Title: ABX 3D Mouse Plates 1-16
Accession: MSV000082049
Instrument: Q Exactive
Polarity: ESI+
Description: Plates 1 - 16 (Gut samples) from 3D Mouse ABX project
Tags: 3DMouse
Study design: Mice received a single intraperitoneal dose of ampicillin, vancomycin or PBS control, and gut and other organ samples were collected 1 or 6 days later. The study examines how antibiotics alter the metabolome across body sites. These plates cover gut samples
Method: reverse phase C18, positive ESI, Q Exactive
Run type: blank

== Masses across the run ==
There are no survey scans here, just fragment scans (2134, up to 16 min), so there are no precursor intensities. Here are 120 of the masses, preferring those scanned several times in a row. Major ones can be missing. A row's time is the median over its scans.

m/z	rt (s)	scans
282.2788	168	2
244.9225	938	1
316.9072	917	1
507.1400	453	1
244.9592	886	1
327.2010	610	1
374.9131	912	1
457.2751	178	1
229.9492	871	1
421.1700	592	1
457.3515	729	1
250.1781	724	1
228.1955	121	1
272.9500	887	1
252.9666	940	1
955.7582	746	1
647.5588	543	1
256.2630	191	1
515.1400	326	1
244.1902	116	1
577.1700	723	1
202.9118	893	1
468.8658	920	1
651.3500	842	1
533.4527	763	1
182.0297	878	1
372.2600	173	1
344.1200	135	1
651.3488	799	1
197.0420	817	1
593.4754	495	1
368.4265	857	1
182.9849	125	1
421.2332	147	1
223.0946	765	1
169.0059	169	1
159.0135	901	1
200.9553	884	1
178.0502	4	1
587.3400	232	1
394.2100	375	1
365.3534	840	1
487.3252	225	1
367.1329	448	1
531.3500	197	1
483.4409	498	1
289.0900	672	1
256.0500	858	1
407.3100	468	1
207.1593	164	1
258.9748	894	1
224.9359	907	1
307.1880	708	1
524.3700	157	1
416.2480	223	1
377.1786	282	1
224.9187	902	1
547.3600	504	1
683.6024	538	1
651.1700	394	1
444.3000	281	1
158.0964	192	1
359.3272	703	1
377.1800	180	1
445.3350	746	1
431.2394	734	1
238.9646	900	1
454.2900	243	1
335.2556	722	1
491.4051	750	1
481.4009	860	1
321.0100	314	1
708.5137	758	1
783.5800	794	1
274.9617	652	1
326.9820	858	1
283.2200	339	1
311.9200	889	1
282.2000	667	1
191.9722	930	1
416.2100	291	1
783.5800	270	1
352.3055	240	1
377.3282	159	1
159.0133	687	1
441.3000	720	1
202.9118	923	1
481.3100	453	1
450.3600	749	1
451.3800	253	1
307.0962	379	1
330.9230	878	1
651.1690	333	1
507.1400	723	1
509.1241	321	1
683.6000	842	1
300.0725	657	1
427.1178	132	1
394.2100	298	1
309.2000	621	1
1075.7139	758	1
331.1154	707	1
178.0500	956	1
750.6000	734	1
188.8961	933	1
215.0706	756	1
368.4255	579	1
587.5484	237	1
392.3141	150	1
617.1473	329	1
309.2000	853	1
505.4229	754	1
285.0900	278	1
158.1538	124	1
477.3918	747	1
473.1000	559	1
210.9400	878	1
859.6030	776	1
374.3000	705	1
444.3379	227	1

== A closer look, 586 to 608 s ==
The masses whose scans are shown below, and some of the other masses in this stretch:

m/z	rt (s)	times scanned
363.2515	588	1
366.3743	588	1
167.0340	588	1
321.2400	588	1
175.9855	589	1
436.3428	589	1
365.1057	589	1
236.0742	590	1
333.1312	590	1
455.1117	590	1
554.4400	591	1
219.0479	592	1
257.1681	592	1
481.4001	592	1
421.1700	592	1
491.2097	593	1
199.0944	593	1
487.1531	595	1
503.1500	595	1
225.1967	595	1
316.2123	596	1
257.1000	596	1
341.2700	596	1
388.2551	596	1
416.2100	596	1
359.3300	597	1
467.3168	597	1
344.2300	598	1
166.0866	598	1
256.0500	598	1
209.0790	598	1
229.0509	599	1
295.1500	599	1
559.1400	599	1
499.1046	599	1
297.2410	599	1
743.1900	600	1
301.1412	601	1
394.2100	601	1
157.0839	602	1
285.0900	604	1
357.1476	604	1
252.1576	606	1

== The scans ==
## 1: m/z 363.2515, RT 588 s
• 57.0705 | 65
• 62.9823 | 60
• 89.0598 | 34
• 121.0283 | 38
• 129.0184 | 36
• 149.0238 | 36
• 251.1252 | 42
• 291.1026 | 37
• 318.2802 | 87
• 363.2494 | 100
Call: Tentative composition C22H35O4+.

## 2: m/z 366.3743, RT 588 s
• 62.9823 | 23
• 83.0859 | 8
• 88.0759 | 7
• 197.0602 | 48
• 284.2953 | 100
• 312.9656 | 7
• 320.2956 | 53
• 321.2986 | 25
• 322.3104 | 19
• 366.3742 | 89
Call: C24H48NO+; most likely C24H47NO as [M+H]+. No structure assigned.

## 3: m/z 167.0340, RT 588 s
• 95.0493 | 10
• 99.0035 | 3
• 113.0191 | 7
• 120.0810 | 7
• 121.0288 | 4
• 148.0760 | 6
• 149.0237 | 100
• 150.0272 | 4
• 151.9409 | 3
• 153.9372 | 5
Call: The ion is C8H7O4+. May be an in-source fragment.
Peak assignments:
  95.0493 C6H7O+ (C2O3 lost)
  149.0237 C8H5O3+ (H2O lost)

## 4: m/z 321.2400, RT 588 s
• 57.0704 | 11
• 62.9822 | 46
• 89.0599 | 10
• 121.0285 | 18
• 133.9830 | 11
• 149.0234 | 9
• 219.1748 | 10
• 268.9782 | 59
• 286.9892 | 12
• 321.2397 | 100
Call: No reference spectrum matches. No confident formula. Low-mass fragments fit 89.0599 C4H9O2+, 57.0704 C4H9+.

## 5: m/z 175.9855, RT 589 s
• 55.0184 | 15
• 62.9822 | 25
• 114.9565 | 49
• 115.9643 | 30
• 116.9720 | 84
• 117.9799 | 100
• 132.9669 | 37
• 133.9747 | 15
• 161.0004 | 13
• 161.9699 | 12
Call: Likely inorganic or metal-containing ion.

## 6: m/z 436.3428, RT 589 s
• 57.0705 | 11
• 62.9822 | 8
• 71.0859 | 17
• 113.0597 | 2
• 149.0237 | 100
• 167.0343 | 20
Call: C26H46NO4+; most likely C26H42O4 as [M+NH4]+. No structure assigned. Class: Benzene and substituted derivatives.
Peak assignments:
  57.0705 C4H9+
  71.0859 C5H11+
  149.0237 C8H5O3+
  167.0343 C8H7O4+
Possible structures for C26H42O4 [M+NH4]+ (probability):
  Dinonyl phthalate, CCCCCCCCCOC(=O)c1ccccc1C(=O)OCCCCCCCCC 0.11
  Octyl decyl phthalate, CCCCCCCCCCOC(=O)c1ccccc1C(=O)OCCCCCCCC 0.05
  1-O-heptyl 2-O-undecyl benzene-1,2-dicarboxylate, CCCCCCCCCCCOC(=O)c1ccccc1C(=O)OCCCCCCC 0.04
  bis(2-ethylheptyl) benzene-1,2-dicarboxylate, CCCCCC(CC)COC(=O)c1ccccc1C(=O)OCC(CC)CCCCC 0.03
  other 0.77

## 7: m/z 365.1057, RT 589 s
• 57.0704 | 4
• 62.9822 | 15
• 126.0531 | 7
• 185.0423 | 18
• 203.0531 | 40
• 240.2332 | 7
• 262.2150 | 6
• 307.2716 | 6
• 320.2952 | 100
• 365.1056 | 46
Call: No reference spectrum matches. No confident formula. Losses from the precursor: C6H10O5 to 203.0531, C6H12O6 to 185.0423.

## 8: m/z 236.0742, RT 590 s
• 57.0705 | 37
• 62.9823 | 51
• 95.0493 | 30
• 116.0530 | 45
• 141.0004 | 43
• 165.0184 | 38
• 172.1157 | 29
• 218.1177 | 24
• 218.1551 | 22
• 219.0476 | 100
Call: C12H14NO2S+; most likely C12H13NO2S as [M+H]+. No structure assigned.
Peak assignments:
  57.0705 C4H9+
  95.0493 C6H7O+
  116.0530 C5H10NS+
  141.0004 C6H5O2S+ (C6H9N lost)
  219.0476 C12H11O2S+ (NH3 lost)

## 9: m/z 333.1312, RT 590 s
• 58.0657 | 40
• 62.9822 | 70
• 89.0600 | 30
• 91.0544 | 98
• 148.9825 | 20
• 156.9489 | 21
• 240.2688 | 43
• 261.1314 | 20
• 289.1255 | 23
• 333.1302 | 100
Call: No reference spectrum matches. No confident formula. Low-mass fragments fit 91.0544 C7H7+, 89.0600 C4H9O2+, 58.0657 C3H8N+.

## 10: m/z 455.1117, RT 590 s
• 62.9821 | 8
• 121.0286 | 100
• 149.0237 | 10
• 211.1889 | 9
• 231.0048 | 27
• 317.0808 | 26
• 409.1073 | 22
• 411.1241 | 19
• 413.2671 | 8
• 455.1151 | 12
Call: Tentative composition C27H19O7+.
Peak assignments:
  149.0237 C8H5O3+
  317.0808 C20H13O4+
  409.1073 C26H17O5+ (CH2O2 lost)
  411.1241 C26H19O5+ (CO2 lost)
  455.1151 C27H19O7+ precursor

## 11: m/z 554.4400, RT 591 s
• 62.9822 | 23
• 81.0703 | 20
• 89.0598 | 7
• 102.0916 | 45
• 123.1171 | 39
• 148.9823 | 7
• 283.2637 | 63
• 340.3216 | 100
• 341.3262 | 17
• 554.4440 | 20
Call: The ion is C32H60NO6+. Class: Fatty Acyls.
Peak assignments:
  81.0703 C6H9+
  102.0916 C5H12NO+
  123.1171 C9H15+
  283.2637 C18H35O2+
  340.3216 C21H42NO2+
  554.4440 C32H60NO6+ precursor

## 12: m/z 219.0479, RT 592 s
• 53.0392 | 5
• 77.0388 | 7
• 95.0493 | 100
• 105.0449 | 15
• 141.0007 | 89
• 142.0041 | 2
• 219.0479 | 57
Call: Likely Diphenylsulfone, O=S(=O)(c1ccccc1)c1ccccc1 (C12H10O2S, [M+H]+). Class: Benzene and substituted derivatives.
Peak assignments:
  53.0392 C4H5+
  77.0388 C6H5+ phenyl
  95.0493 C6H7O+
  141.0007 C6H5O2S+ (*S(=O)(=O)c1ccccc1)
  219.0479 C12H11O2S+ precursor
Possible structures for C12H10O2S [M+H]+ (probability):
  Diphenylsulfone, O=S(=O)(c1ccccc1)c1ccccc1 0.90
  other 0.10

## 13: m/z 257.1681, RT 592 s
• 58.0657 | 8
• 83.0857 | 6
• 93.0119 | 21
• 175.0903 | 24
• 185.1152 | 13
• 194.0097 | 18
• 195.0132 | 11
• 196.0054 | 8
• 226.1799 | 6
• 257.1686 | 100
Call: Tentative composition C13H25N2OS+.

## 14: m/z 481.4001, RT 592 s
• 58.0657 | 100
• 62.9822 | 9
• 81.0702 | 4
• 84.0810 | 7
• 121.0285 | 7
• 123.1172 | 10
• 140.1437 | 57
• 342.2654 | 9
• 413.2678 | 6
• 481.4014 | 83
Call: C28H53N2O4+; most likely C28H52N2O4 as [M+H]+. No structure assigned. Class: Fatty Acyls.
Peak assignments:
  58.0657 C3H8N+
  84.0810 C5H10N+
  123.1172 C9H15+
  140.1437 C9H18N+
  342.2654 C19H36NO4+
  481.4014 C28H53N2O4+ precursor

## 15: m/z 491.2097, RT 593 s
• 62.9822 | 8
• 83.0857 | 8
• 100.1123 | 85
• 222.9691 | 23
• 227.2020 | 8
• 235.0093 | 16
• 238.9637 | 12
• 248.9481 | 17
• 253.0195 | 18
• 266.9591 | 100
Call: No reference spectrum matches. No confident formula. Low-mass fragments fit 100.1123 C6H14N+, 83.0857 C6H11+.

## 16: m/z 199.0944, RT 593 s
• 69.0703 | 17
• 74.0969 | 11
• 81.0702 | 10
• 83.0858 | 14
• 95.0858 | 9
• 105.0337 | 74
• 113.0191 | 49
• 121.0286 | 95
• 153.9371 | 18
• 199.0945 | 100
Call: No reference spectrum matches. No confident formula. Low-mass fragments fit 83.0858 C6H11+, 69.0703 C5H9+.

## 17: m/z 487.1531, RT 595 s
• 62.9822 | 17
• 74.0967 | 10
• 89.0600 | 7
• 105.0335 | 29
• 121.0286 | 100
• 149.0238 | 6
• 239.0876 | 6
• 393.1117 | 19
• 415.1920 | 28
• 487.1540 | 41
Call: Tentative composition C32H23O5+.
Peak assignments:
  105.0335 C7H5O+
  149.0238 C8H5O3+
  239.0876 C19H11+
  393.1117 C26H17O4+ (C6H6O lost)
  487.1540 C32H23O5+ precursor

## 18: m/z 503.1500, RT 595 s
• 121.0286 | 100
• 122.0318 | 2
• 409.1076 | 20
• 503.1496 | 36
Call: C32H23O6+; most likely C32H22O6 as [M+H]+. No structure assigned. Class: Benzene and substituted derivatives.
Peak assignments:
  409.1076 C26H17O5+ (C6H6O lost)
  503.1496 C32H23O6+ precursor

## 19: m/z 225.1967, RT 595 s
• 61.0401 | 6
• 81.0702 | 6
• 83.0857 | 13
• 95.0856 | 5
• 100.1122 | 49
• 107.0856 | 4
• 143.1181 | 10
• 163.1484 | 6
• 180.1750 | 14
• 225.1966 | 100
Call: Tentatively Dicyclohexylurea, O=C(NC1CCCCC1)NC1CCCCC1 or a related isomer (C13H24N2O, [M+H]+).
Peak assignments:
  81.0702 C6H9+
  83.0857 C6H11+
  95.0856 C7H11+
  100.1122 C6H14N+
  107.0856 C8H11+
  143.1181 C7H15N2O+ (C6H10 lost)
  163.1484 C12H19+ (CH6N2O lost)
  180.1750 C12H22N+ (CH3NO lost)
  225.1966 C13H25N2O+ precursor
Possible structures for C13H24N2O [M+H]+ (probability):
  Dicyclohexylurea, O=C(NC1CCCCC1)NC1CCCCC1 0.37
  other 0.63

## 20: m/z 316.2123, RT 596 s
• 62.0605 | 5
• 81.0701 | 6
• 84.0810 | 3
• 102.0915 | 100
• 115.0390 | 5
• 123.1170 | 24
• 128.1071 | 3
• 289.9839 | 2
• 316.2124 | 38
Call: C16H30NO5+; most likely C16H29NO5 as [M+H]+. No structure assigned. Class: Fatty Acyls.
Peak assignments:
  62.0605 C2H8NO+
  81.0701 C6H9+
  102.0915 C5H12NO+
  115.0390 C5H7O3+
  123.1170 C9H15+
  316.2124 C16H30NO5+ precursor
Possible structures for C16H29NO5 [M+H]+ (probability):
  COC(=O)CCC(=O)OCCN1C(C)(C)CC(O)CC1(C)C 0.11
  CC1(C)CC(OC(=O)CCCC(=O)O)CC(C)(C)N1CCO (in silico) 0.03
  COC(=O)CCC(=O)OC1CC(C)(C)N(CCO)C(C)(C)C1 (in silico) 0.03
  other 0.83

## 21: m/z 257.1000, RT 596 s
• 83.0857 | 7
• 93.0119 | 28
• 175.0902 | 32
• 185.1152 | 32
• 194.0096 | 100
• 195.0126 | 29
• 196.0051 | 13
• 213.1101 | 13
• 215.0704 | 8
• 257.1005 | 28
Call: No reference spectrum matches. No confident formula. Losses from the precursor: CO2 to 213.1101. Low-mass fragments fit 83.0857 C6H11+.

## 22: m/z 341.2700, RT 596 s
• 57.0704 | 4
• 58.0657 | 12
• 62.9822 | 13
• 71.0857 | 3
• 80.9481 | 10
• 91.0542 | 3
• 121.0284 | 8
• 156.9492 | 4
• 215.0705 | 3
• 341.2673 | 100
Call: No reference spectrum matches. No confident formula. Low-mass fragments fit 91.0542 C7H7+, 71.0857 C5H11+, 58.0657 C3H8N+, 57.0704 C4H9+.

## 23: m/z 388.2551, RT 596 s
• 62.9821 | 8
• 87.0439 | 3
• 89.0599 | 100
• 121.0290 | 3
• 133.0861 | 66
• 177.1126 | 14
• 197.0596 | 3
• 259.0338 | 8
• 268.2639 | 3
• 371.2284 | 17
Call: Likely Octaethylene glycol, OCCOCCOCCOCCOCCOCCOCCOCCO (C16H34O9, [M+NH4]+). Class: Organooxygen compounds.
Peak assignments:
  89.0599 C4H9O2+ (*CCOCCO)
  133.0861 C6H13O3+ (*CCOCCOCCO)
  177.1126 C8H17O4+ (*CCOCCOCCOCCO)
  371.2284 C16H35O9+ (NH3 lost)
Possible structures for C16H34O9 [M+NH4]+ (probability):
  Octaethylene glycol, OCCOCCOCCOCCOCCOCCOCCOCCO 0.88
  other 0.12

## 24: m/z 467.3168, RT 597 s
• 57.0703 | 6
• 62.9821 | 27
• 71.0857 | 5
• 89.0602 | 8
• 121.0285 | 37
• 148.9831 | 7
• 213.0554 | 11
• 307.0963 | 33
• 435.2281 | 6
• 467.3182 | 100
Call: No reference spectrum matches. No confident formula. Low-mass fragments fit 89.0602 C4H9O2+, 71.0857 C5H11+, 57.0703 C4H9+.

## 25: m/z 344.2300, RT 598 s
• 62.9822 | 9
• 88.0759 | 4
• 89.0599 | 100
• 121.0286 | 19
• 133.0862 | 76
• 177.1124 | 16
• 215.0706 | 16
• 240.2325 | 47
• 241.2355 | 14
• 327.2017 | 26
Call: heptaethylene glycol, OCCOCCOCCOCCOCCOCCOCCO or a close isomer (C14H30O8, [M+NH4]+). Class: Organooxygen compounds.
Peak assignments:
  89.0599 C4H9O2+
  133.0862 C6H13O3+
  177.1124 C8H17O4+
  327.2017 C14H31O8+ (NH3 lost)
Possible structures for C14H30O8 [M+NH4]+ (probability):
  heptaethylene glycol, OCCOCCOCCOCCOCCOCCOCCO 0.46
  other 0.54

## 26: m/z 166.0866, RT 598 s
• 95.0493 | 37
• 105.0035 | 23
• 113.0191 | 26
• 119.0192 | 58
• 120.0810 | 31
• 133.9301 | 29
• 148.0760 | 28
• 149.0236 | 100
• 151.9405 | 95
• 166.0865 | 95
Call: C9H12NO2+; most likely C9H11NO2 as [M+H]+. No structure assigned. Some main peaks are unassigned, so the spectrum may be mixed.

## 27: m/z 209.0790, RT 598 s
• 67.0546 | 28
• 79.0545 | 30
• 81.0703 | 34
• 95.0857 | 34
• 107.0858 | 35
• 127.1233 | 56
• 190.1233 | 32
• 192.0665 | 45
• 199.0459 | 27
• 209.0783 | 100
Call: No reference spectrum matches. No confident formula. Low-mass fragments fit 107.0858 C8H11+, 95.0857 C7H11+, 81.0703 C6H9+, 79.0545 C6H7+, 67.0546 C5H7+.

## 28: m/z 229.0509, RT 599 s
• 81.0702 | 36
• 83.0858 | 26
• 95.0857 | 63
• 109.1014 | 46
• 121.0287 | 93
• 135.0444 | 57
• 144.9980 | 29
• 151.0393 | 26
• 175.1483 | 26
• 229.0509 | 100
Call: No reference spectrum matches. No confident formula.

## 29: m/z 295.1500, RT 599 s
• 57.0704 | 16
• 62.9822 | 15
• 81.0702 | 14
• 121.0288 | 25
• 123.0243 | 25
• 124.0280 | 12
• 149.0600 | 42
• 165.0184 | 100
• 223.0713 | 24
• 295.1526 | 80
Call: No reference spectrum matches. No confident formula. Low-mass fragments fit 81.0702 C6H9+, 57.0704 C4H9+.

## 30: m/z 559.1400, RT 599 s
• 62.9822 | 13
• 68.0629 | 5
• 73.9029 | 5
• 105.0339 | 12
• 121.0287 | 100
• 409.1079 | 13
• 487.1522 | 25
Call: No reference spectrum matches. Formula candidates: C34H23O8+ 0.14.

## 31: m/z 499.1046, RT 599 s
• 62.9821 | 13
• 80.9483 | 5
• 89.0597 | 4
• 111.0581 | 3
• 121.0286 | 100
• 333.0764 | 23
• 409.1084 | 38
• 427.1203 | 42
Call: C28H19O9+; most likely C28H18O9 as [M+H]+. No structure assigned.
Peak assignments:
  333.0764 C20H13O5+
  409.1084 C26H17O5+ (C2H2O4 lost)
  427.1203 C26H19O6+ (C2O3 lost)

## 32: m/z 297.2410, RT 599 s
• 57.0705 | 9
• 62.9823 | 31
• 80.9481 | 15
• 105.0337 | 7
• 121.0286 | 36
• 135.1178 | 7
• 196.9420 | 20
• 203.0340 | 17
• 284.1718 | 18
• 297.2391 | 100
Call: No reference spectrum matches. No confident formula. Low-mass fragments fit 57.0705 C4H9+.

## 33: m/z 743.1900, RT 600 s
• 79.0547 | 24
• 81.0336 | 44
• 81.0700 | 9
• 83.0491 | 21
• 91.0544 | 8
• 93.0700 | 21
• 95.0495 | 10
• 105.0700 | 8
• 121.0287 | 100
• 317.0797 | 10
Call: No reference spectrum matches. Formula candidates: C46H31O10+ 0.13. Low-mass fragments fit 105.0700 C8H9+, 93.0700 C7H9+, 91.0544 C7H7+, 81.0700 C6H9+, 79.0547 C6H7+.

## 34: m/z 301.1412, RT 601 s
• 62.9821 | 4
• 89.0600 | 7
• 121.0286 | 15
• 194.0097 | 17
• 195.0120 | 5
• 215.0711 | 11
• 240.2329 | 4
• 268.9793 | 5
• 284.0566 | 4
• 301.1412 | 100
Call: C16H22NaO4+; most likely C16H22O4 as [M+Na]+. No structure assigned.

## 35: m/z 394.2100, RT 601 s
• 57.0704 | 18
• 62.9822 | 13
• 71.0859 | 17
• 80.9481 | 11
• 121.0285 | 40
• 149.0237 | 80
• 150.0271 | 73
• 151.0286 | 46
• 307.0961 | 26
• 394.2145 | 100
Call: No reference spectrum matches. No confident formula. Low-mass fragments fit 71.0859 C5H11+, 57.0704 C4H9+.

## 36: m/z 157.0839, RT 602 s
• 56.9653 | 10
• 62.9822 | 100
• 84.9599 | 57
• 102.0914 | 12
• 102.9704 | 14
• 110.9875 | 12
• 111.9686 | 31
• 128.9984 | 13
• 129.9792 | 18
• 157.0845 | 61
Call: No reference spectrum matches. No confident formula.

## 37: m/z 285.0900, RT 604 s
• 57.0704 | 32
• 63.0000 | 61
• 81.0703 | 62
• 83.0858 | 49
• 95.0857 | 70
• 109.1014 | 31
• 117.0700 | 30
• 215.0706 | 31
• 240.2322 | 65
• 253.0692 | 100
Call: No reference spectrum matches. No confident formula. Low-mass fragments fit 117.0700 C9H9+, 109.1014 C8H13+, 95.0857 C7H11+, 83.0858 C6H11+, 81.0703 C6H9+, 57.0704 C4H9+.

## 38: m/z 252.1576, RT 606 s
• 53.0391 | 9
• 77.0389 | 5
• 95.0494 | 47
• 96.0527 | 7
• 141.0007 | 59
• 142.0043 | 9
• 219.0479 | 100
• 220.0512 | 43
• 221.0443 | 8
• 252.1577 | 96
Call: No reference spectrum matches. No confident formula. Low-mass fragments fit 53.0391 C4H5+.

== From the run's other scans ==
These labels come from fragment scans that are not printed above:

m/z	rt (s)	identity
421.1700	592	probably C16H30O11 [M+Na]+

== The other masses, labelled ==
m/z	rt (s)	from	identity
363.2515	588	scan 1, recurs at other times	tentatively C22H35O4+ (perhaps background, or a peak's tail)
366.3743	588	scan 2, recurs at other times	probably C24H47NO [M+H]+ (perhaps background, or a peak's tail)
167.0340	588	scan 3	C8H7O4+
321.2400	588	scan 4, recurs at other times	unknown (perhaps background, or a peak's tail)
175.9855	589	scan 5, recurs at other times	probably an inorganic or metal-containing ion (perhaps background, or a peak's tail)
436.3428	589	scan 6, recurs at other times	probably C26H42O4 [M+NH4]+ (perhaps background, or a peak's tail)
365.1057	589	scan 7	unknown
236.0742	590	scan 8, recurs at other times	probably C12H13NO2S [M+H]+ (perhaps background, or a peak's tail)
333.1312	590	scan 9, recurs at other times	unknown (perhaps background, or a peak's tail)
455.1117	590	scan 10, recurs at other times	tentatively C27H19O7+ (perhaps background, or a peak's tail)
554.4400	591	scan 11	C32H60NO6+
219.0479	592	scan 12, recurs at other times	likely Diphenylsulfone, C12H10O2S [M+H]+, usually a lab contaminant (perhaps background, or a peak's tail)
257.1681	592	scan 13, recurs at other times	tentatively C13H25N2OS+ (perhaps background, or a peak's tail)
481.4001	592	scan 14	probably C28H52N2O4 [M+H]+
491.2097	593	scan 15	unknown
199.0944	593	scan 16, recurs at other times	unknown (perhaps background, or a peak's tail)
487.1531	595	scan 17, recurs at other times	tentatively C32H23O5+ (perhaps background, or a peak's tail)
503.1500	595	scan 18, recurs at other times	probably C32H22O6 [M+H]+ (perhaps background, or a peak's tail)
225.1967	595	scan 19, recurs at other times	tentatively Dicyclohexylurea or an isomer, C13H24N2O [M+H]+, usually a lab contaminant (perhaps background, or a peak's tail)
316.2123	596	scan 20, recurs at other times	probably C16H29NO5 [M+H]+ (perhaps background, or a peak's tail)
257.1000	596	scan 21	unknown
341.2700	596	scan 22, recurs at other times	unknown (perhaps background, or a peak's tail)
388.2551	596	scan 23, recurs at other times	likely Octaethylene glycol, C16H34O9 [M+NH4]+, usually a lab contaminant (perhaps background, or a peak's tail)
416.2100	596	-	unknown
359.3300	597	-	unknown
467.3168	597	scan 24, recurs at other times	unknown (perhaps background, or a peak's tail)
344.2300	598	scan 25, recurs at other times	heptaethylene glycol or an isomer, C14H30O8 [M+NH4]+, usually a lab contaminant (perhaps background, or a peak's tail)
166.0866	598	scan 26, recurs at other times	probably C9H11NO2 [M+H]+ (the spectrum may be mixed) (perhaps background, or a peak's tail)
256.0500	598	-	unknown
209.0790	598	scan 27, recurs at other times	unknown (perhaps background, or a peak's tail)
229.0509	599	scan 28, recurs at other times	unknown (perhaps background, or a peak's tail)
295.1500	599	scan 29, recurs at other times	unknown (perhaps background, or a peak's tail)
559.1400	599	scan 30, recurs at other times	unknown (perhaps background, or a peak's tail)
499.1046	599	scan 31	probably C28H18O9 [M+H]+
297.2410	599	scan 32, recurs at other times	unknown (perhaps background, or a peak's tail)
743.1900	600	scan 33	unknown
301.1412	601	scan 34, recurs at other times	probably C16H22O4 [M+Na]+ (perhaps background, or a peak's tail)
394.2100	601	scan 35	unknown
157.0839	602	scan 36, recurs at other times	unknown (perhaps background, or a peak's tail)
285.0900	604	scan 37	unknown
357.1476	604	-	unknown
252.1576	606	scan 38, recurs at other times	unknown (perhaps background, or a peak's tail)